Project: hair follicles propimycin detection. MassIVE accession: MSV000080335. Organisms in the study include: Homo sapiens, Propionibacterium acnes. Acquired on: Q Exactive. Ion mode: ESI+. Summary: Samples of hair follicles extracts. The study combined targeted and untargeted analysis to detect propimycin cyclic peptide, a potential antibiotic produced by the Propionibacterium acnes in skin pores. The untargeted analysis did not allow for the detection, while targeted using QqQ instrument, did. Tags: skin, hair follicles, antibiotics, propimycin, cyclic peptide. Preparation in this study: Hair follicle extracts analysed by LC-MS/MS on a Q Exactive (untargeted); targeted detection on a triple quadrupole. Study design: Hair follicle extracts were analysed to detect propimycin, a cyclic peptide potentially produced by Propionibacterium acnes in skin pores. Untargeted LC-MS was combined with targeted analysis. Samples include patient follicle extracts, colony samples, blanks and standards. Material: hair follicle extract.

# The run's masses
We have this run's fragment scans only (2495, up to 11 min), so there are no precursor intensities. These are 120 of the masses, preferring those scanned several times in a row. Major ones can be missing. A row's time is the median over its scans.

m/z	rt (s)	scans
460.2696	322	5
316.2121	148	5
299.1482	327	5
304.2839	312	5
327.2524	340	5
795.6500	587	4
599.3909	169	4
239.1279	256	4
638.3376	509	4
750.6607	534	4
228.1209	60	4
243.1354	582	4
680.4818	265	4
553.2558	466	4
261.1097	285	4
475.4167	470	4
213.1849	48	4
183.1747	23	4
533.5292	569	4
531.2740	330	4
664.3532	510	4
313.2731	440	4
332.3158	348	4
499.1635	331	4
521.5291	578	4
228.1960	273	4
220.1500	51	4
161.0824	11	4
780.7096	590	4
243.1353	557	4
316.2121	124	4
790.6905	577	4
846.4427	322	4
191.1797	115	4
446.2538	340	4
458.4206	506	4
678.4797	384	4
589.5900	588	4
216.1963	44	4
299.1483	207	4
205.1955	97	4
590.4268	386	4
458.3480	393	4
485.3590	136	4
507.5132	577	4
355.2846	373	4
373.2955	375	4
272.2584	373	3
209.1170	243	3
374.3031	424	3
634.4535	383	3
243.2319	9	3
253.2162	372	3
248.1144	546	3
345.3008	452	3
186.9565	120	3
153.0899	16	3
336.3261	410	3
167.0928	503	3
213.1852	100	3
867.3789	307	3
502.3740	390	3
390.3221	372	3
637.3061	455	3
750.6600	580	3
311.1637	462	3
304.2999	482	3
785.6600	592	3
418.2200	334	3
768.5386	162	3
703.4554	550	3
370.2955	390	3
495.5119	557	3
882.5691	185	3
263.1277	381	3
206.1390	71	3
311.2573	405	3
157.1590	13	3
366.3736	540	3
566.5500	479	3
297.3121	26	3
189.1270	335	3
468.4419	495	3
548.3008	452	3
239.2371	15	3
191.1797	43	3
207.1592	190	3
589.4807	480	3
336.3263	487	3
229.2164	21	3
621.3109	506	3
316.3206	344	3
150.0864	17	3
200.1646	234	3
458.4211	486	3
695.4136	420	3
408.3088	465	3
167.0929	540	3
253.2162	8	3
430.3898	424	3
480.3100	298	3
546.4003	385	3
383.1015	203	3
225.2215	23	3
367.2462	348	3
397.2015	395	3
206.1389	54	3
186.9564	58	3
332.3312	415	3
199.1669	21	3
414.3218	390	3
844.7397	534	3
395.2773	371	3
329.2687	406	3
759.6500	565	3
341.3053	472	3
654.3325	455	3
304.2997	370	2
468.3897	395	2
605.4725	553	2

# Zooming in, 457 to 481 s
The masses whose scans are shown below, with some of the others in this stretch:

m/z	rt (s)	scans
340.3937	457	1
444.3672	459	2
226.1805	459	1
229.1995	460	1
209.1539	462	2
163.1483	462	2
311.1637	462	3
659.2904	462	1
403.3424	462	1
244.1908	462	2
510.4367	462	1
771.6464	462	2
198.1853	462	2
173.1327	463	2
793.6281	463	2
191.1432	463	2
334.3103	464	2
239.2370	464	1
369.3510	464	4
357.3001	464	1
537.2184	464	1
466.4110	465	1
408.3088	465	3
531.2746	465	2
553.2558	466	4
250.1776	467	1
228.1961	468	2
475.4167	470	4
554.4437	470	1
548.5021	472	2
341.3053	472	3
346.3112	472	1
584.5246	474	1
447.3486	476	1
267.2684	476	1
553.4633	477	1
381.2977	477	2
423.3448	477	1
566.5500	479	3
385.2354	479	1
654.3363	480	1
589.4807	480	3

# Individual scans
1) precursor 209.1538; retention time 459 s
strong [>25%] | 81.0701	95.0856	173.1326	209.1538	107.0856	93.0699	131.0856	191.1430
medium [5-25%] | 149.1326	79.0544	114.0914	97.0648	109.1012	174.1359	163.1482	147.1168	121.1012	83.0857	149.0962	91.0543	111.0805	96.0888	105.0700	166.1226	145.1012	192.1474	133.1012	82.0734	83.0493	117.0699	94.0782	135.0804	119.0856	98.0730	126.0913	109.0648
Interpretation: Composition C13H21O2+; not identified further.
Fragment ions: 79.0544 C6H7+ | 81.0701 C6H9+ | 83.0493 C5H7O+ | 83.0857 C6H11+ | 91.0543 C7H7+ | 93.0699 C7H9+ | 95.0856 C7H11+ | 97.0648 C6H9O+ | 105.0700 C8H9+ | 107.0856 C8H11+ | 109.0648 C7H9O+ | 109.1012 C8H13+ | 111.0805 C7H11O+ loss of C6H10O | 119.0856 C9H11+ loss of C4H10O2 | 131.0856 C10H11+ | 133.1012 C10H13+ loss of C3H8O2 | 135.0804 C9H11O+ loss of C4H10O | 145.1012 C11H13+ | 147.1168 C11H15+ loss of C2H6O2 | 149.0962 C10H13O+ loss of C3H8O | 149.1326 C11H17+ loss of C2H4O2 | 163.1482 C12H19+ loss of CH2O2 | 173.1326 C13H17+ loss of 2 H2O | 191.1430 C13H19O+ loss of H2O | 209.1538 C13H21O2+ precursor

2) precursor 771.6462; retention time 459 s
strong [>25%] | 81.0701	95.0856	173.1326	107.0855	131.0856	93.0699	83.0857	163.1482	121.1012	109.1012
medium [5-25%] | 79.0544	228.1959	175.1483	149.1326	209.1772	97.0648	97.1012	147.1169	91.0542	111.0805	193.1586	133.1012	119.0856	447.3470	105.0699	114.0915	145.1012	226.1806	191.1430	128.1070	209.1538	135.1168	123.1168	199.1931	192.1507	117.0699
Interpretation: Ion formula probably C47H88NaO6+.
Fragment ions: 79.0544 C6H7+ | 81.0701 C6H9+ | 83.0857 C6H11+ | 91.0542 C7H7+ | 93.0699 C7H9+ | 95.0856 C7H11+ | 97.0648 C6H9O+ | 97.1012 C7H13+ | 105.0699 C8H9+ | 107.0855 C8H11+ | 109.1012 C8H13+ | 111.0805 C7H11O+ | 117.0699 C9H9+ | 119.0856 C9H11+ | 131.0856 C10H11+ | 133.1012 C10H13+ | 145.1012 C11H13+ | 147.1169 C11H15+ | 149.1326 C11H17+ | 163.1482 C12H19+ | 173.1326 C13H17+ | 175.1483 C13H19+ | 191.1430 C13H19O+ | 193.1586 C13H21O+ | 209.1538 C13H21O2+

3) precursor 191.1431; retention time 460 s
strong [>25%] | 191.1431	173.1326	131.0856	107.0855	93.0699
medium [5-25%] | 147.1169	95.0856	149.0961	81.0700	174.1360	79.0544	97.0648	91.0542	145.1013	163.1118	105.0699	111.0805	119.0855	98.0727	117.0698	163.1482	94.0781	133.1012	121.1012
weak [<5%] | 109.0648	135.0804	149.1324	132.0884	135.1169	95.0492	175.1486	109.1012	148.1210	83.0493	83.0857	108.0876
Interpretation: Composition C13H19O+; not identified further.
Fragment ions: 79.0544 C6H7+ | 81.0700 C6H9+ | 91.0542 C7H7+ | 93.0699 C7H9+ loss of C6H10O | 95.0856 C7H11+ loss of C6H8O | 97.0648 C6H9O+ loss of C7H10 | 105.0699 C8H9+ loss of C5H10O | 107.0855 C8H11+ loss of C5H8O | 109.0648 C7H9O+ loss of C6H10 | 111.0805 C7H11O+ loss of C6H8 | 117.0698 C9H9+ loss of C4H10O | 119.0855 C9H11+ loss of C4H8O | 131.0856 C10H11+ loss of C3H8O | 133.1012 C10H13+ loss of C3H6O | 135.0804 C9H11O+ loss of C4H8 | 145.1013 C11H13+ loss of C2H6O | 147.1169 C11H15+ loss of C2H4O | 149.0961 C10H13O+ loss of C3H6 | 149.1324 C11H17+ loss of C2H2O | 163.1118 C11H15O+ loss of C2H4 | 163.1482 C12H19+ loss of CO | 173.1326 C13H17+ loss of H2O | 191.1431 C13H19O+ precursor

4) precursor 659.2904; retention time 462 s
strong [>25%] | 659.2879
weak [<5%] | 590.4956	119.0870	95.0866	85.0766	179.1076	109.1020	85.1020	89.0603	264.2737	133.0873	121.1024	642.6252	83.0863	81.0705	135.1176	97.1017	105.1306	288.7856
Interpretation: Ion formula probably C33H50NaO8P2+. This ion alone may not settle the call.

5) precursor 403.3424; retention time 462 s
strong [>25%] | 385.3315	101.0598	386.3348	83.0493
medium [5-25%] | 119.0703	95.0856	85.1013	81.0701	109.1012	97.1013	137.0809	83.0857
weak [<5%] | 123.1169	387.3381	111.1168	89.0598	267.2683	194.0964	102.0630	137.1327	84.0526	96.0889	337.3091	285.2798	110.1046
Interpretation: C23H47O5+; most likely C23H46O5 as [M+H]+. No structure assigned. Likely class: Fatty Acyls.
Fragment ions: 81.0701 C6H9+ | 83.0493 C5H7O+ | 83.0857 C6H11+ | 85.1013 C6H13+ | 95.0856 C7H11+ | 97.1013 C7H13+ | 101.0598 C5H9O2+ | 109.1012 C8H13+ | 119.0703 C5H11O3+ | 137.0809 C5H13O4+ | 385.3315 C23H45O4+ loss of H2O

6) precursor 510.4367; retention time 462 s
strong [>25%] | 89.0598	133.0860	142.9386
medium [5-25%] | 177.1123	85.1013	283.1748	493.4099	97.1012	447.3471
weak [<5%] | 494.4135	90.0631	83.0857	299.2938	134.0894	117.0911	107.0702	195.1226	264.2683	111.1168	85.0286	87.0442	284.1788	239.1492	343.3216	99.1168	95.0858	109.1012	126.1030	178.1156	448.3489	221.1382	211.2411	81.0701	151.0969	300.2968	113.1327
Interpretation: Tentatively CCCCCCCCCCCCCCCOCCOCCOCCOCCOCCOCCO or a related isomer (C27H56O7, [M+NH4]+).
Fragment ions: 83.0857 C6H11+ | 85.1013 C6H13+ | 97.1012 C7H13+ | 283.1748 C12H27O7+ | 493.4099 C27H57O7+ loss of NH3

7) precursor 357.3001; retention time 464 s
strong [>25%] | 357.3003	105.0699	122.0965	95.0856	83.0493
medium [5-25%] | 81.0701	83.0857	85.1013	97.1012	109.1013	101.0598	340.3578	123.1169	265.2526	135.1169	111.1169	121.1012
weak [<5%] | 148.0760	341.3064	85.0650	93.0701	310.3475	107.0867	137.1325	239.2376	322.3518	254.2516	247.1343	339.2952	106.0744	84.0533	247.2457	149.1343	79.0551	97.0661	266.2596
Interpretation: C21H41O4+; most likely C21H40O4 as [M+H]+. No structure assigned.
Fragment ions: 81.0701 C6H9+ | 83.0493 C5H7O+ | 83.0857 C6H11+ | 85.0650 C5H9O+ | 85.1013 C6H13+ | 93.0701 C7H9+ | 95.0856 C7H11+ | 97.1012 C7H13+ | 101.0598 C5H9O2+ | 105.0699 C8H9+ | 109.1013 C8H13+ | 111.1169 C8H15+ | 137.1325 C10H17+ | 265.2526 C18H33O+ loss of C3H8O3 | 357.3003 C21H41O4+ precursor

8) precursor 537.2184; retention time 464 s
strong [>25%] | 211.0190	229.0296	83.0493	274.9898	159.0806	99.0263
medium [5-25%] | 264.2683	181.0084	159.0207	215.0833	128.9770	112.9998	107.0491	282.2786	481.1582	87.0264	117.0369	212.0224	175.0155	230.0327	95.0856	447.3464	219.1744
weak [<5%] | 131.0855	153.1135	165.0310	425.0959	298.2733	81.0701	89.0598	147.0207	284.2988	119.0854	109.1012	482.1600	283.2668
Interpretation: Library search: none. No confident formula. Low-mass fragments fit 95.0856 C7H11+, 83.0493 C5H7O+.

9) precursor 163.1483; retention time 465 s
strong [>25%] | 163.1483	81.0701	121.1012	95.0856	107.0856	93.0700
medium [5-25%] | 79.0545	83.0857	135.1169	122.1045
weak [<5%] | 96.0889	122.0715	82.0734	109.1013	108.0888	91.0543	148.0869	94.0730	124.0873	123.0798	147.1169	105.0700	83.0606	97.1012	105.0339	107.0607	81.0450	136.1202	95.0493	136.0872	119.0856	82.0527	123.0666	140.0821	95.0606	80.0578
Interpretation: Composition C12H19+; not identified further.
Fragment ions: 79.0545 C6H7+ loss of C6H12 | 81.0701 C6H9+ loss of C6H10 | 83.0857 C6H11+ loss of C6H8 | 91.0543 C7H7+ loss of C5H12 | 93.0700 C7H9+ loss of C5H10 | 95.0856 C7H11+ loss of C5H8 | 107.0856 C8H11+ loss of C4H8 | 109.1013 C8H13+ loss of C4H6 | 163.1483 C12H19+ precursor

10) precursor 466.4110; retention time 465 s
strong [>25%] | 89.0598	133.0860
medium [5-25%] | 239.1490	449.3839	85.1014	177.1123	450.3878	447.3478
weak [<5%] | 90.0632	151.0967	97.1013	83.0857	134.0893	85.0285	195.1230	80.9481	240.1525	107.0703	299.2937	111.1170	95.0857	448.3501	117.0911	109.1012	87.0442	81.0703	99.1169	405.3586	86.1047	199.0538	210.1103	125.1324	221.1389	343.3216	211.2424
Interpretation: Tentatively CCCCCCCCCCCCCCCOCCOCCOCCOCCOCCO or a related isomer (C25H52O6, [M+NH4]+).
Fragment ions: 85.1014 C6H13+ | 97.1013 C7H13+ | 151.0967 C6H15O4+ | 239.1490 C10H23O6+ | 449.3839 C25H53O6+ loss of NH3

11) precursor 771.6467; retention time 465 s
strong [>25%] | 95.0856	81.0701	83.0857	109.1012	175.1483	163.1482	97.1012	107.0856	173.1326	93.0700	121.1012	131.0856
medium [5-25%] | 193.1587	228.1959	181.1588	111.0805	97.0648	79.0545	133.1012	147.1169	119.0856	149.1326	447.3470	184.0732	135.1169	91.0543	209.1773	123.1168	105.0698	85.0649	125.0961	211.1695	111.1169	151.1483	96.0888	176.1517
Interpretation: Ion formula probably C47H88NaO6+.
Fragment ions: 79.0545 C6H7+ | 81.0701 C6H9+ | 83.0857 C6H11+ | 85.0649 C5H9O+ | 91.0543 C7H7+ | 93.0700 C7H9+ | 95.0856 C7H11+ | 97.0648 C6H9O+ | 97.1012 C7H13+ | 105.0698 C8H9+ | 107.0856 C8H11+ | 109.1012 C8H13+ | 111.0805 C7H11O+ | 111.1169 C8H15+ | 119.0856 C9H11+ | 125.0961 C8H13O+ | 131.0856 C10H11+ | 133.1012 C10H13+ | 147.1169 C11H15+ | 149.1326 C11H17+ | 151.1483 C11H19+ | 163.1482 C12H19+ | 173.1326 C13H17+ | 175.1483 C13H19+ | 181.1588 C12H21O+ | 193.1587 C13H21O+ | 211.1695 C13H23O2+

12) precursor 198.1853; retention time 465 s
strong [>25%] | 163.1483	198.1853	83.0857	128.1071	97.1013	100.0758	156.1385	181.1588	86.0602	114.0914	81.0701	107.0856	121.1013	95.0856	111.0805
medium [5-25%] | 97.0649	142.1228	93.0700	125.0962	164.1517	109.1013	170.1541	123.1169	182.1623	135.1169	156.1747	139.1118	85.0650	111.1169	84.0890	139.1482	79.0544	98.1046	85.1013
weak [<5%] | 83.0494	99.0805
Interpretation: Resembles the [M+H-H2O]+ spectrum of 3-hydroxylauric acid (CCCCCCCCCC(O)CC(=O)O, m/z 199.1693); the precursor differs by +HN -O. That gives C12H24NO+. Probably O replaced by NH (such as acid to amide); the site is not known. The scaffold is a hypothesis.
Fragment ions: 79.0544 C6H7+ | 81.0701 C6H9+ | 83.0494 C5H7O+ | 83.0857 C6H11+ | 85.0650 C5H9O+ | 85.1013 C6H13+ | 93.0700 C7H9+ | 95.0856 C7H11+ | 97.0649 C6H9O+ | 97.1013 C7H13+ | 99.0805 C6H11O+ loss of C6H13N | 100.0758 C5H10NO+ loss of C7H14 | 107.0856 C8H11+ | 109.1013 C8H13+ loss of C4H11NO | 111.0805 C7H11O+ loss of C5H13N | 111.1169 C8H15+ loss of C4H9NO | 114.0914 C6H12NO+ loss of C6H12 | 125.0962 C8H13O+ loss of C4H11N | 128.1071 C7H14NO+ loss of C5H10 | 139.1118 C9H15O+ loss of C3H9N | 139.1482 C10H19+ loss of C2H5NO | 142.1228 C8H16NO+ loss of C4H8 | 156.1385 C9H18NO+ loss of C3H6 | 156.1747 C10H22N+ loss of C2H2O | 163.1483 C12H19+ loss of H2O + NH3 | 181.1588 C12H21O+ loss of NH3 | 198.1853 C12H24NO+ precursor

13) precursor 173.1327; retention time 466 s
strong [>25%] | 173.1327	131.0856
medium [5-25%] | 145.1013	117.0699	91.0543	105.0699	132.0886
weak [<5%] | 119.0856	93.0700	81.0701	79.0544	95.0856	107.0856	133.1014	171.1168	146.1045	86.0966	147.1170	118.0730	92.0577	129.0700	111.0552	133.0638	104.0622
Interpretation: Composition C13H17+; not identified further.
Fragment ions: 79.0544 C6H7+ loss of C7H10 | 81.0701 C6H9+ loss of C7H8 | 91.0543 C7H7+ loss of C6H10 | 93.0700 C7H9+ loss of C6H8 | 95.0856 C7H11+ loss of C6H6 | 105.0699 C8H9+ loss of C5H8 | 117.0699 C9H9+ loss of C4H8 | 119.0856 C9H11+ loss of C4H6 | 131.0856 C10H11+ loss of C3H6 | 145.1013 C11H13+ loss of C2H4 | 173.1327 C13H17+ precursor

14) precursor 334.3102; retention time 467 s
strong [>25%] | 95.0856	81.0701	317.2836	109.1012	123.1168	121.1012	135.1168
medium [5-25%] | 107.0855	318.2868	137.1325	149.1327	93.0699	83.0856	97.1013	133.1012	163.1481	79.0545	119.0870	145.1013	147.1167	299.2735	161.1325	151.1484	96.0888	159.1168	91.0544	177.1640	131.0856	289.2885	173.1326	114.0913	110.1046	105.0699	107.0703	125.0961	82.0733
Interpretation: Ion formula probably C22H40NO+.
Fragment ions: 79.0545 C6H7+ | 81.0701 C6H9+ | 83.0856 C6H11+ | 91.0544 C7H7+ | 93.0699 C7H9+ | 95.0856 C7H11+ | 97.1013 C7H13+ | 105.0699 C8H9+ | 107.0855 C8H11+ | 109.1012 C8H13+ | 114.0913 C6H12NO+ | 125.0961 C8H13O+ | 131.0856 C10H11+ | 133.1012 C10H13+ | 137.1325 C10H17+ | 145.1013 C11H13+ | 147.1167 C11H15+ | 149.1327 C11H17+ | 151.1484 C11H19+ | 159.1168 C12H15+ | 161.1325 C12H17+ | 163.1481 C12H19+ | 173.1326 C13H17+ | 177.1640 C13H21+ | 289.2885 C21H37+ loss of CH3NO | 299.2735 C22H35+ loss of H2O + NH3 | 317.2836 C22H37O+ loss of NH3

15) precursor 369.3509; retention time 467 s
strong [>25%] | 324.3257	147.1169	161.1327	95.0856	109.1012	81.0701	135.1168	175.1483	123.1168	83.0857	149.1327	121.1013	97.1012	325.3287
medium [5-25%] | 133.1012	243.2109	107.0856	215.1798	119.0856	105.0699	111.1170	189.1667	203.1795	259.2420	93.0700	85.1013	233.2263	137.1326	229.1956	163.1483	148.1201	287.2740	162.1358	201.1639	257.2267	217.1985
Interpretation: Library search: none. No confident formula. Low-mass fragments fit 163.1483 C12H19+, 161.1327 C12H17+, 149.1327 C11H17+, 147.1169 C11H15+, 137.1326 C10H17+, 133.1012 C10H13+, 119.0856 C9H11+, 111.1170 C8H15+, 109.1012 C8H13+, 107.0856 C8H11+, 105.0699 C8H9+, 97.1012 C7H13+, 95.0856 C7H11+, 93.0700 C7H9+, 85.1013 C6H13+, 83.0857 C6H11+, 81.0701 C6H9+.

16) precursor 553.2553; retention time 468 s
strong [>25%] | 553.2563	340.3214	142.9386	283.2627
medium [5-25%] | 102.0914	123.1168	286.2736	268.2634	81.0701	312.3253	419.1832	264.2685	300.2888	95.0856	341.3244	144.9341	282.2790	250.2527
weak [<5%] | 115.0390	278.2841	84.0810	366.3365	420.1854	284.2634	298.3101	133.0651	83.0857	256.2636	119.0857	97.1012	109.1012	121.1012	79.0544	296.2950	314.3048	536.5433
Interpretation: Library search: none. No confident formula. Low-mass fragments fit 115.0390 C5H7O3+, 95.0856 C7H11+, 81.0701 C6H9+.

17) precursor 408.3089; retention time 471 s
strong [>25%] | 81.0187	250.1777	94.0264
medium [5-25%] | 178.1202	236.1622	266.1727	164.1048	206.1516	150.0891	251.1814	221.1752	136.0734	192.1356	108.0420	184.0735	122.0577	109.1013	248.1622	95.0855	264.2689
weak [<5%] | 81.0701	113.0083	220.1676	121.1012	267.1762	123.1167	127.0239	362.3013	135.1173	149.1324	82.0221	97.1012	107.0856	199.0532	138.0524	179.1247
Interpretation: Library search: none. No confident formula. Low-mass fragments fit 109.1013 C8H13+, 95.0855 C7H11+.

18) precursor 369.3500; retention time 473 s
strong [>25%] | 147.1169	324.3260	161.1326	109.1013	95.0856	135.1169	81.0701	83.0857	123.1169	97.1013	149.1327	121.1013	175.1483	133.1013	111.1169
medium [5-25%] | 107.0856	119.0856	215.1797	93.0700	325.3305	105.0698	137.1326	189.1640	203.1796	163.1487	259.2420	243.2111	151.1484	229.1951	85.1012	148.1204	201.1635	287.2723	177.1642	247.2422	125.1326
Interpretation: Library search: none. No confident formula. Low-mass fragments fit 163.1487 C12H19+, 161.1326 C12H17+, 151.1484 C11H19+, 149.1327 C11H17+, 147.1169 C11H15+, 137.1326 C10H17+, 133.1013 C10H13+, 125.1326 C9H17+, 119.0856 C9H11+, 111.1169 C8H15+, 109.1013 C8H13+, 107.0856 C8H11+, 105.0698 C8H9+, 97.1013 C7H13+, 95.0856 C7H11+, 93.0700 C7H9+, 85.1012 C6H13+, 83.0857 C6H11+, 81.0701 C6H9+.

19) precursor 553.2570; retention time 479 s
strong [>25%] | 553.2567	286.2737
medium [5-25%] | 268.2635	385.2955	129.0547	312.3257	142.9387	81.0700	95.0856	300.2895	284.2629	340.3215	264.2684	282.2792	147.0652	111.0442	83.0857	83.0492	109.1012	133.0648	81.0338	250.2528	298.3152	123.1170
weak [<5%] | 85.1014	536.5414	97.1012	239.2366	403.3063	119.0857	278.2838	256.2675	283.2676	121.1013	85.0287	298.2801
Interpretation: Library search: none. No confident formula. Low-mass fragments fit 119.0857 C9H11+, 111.0442 C6H7O2+, 109.1012 C8H13+, 97.1012 C7H13+, 95.0856 C7H11+, 85.1014 C6H13+, 85.0287 C4H5O2+, 83.0857 C6H11+, 81.0700 C6H9+, 81.0338 C5H5O+.

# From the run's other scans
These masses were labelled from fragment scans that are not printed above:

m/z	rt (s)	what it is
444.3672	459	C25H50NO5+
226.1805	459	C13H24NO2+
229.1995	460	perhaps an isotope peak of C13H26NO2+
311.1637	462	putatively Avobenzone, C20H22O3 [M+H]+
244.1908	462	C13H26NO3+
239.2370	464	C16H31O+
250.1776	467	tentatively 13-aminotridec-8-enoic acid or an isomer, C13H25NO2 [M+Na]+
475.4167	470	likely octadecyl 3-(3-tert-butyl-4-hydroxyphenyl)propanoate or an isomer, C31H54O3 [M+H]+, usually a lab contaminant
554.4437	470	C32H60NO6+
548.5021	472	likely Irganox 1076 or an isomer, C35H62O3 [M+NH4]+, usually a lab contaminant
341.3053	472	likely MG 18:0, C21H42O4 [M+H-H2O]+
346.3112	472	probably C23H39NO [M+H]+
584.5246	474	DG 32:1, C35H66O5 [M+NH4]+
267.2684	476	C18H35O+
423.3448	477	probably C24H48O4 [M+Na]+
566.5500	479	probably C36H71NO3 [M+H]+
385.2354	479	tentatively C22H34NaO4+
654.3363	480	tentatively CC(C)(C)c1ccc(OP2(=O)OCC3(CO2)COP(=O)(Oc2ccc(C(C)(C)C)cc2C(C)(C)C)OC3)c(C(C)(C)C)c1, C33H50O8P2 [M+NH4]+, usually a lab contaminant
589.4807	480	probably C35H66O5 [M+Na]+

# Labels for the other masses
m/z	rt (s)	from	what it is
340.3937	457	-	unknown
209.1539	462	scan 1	C13H21O2+
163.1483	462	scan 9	C12H19+
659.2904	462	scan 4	tentatively C33H50NaO8P2+
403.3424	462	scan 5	probably C23H46O5 [M+H]+
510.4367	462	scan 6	tentatively CCCCCCCCCCCCCCCOCCOCCOCCOCCOCCOCCO or an isomer, C27H56O7 [M+NH4]+, usually a lab contaminant
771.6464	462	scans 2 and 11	tentatively C47H88NaO6+
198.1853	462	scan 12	C12H24NO+
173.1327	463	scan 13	C13H17+
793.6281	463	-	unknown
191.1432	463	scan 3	C13H19O+
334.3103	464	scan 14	tentatively C22H40NO+
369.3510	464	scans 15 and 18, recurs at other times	unknown (perhaps background, or a peak's tail)
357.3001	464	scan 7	probably C21H40O4 [M+H]+
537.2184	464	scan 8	unknown
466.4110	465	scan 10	tentatively CCCCCCCCCCCCCCCOCCOCCOCCOCCOCCO or an isomer, C25H52O6 [M+NH4]+, usually a lab contaminant
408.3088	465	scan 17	unknown
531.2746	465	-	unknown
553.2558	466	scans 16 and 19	unknown
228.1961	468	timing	probably [M+H]+ of the molecule that gives 250.1776 (tentatively 13-aminotridec-8-enoic acid or an isomer)
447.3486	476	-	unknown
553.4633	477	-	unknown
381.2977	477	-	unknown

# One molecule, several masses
- At 467 s, 2 masses probably come from one molecule, tentatively 13-aminotridec-8-enoic acid or an isomer (C13H25NO2): 250.1776 [M+Na]+ and 228.1961 [M+H]+.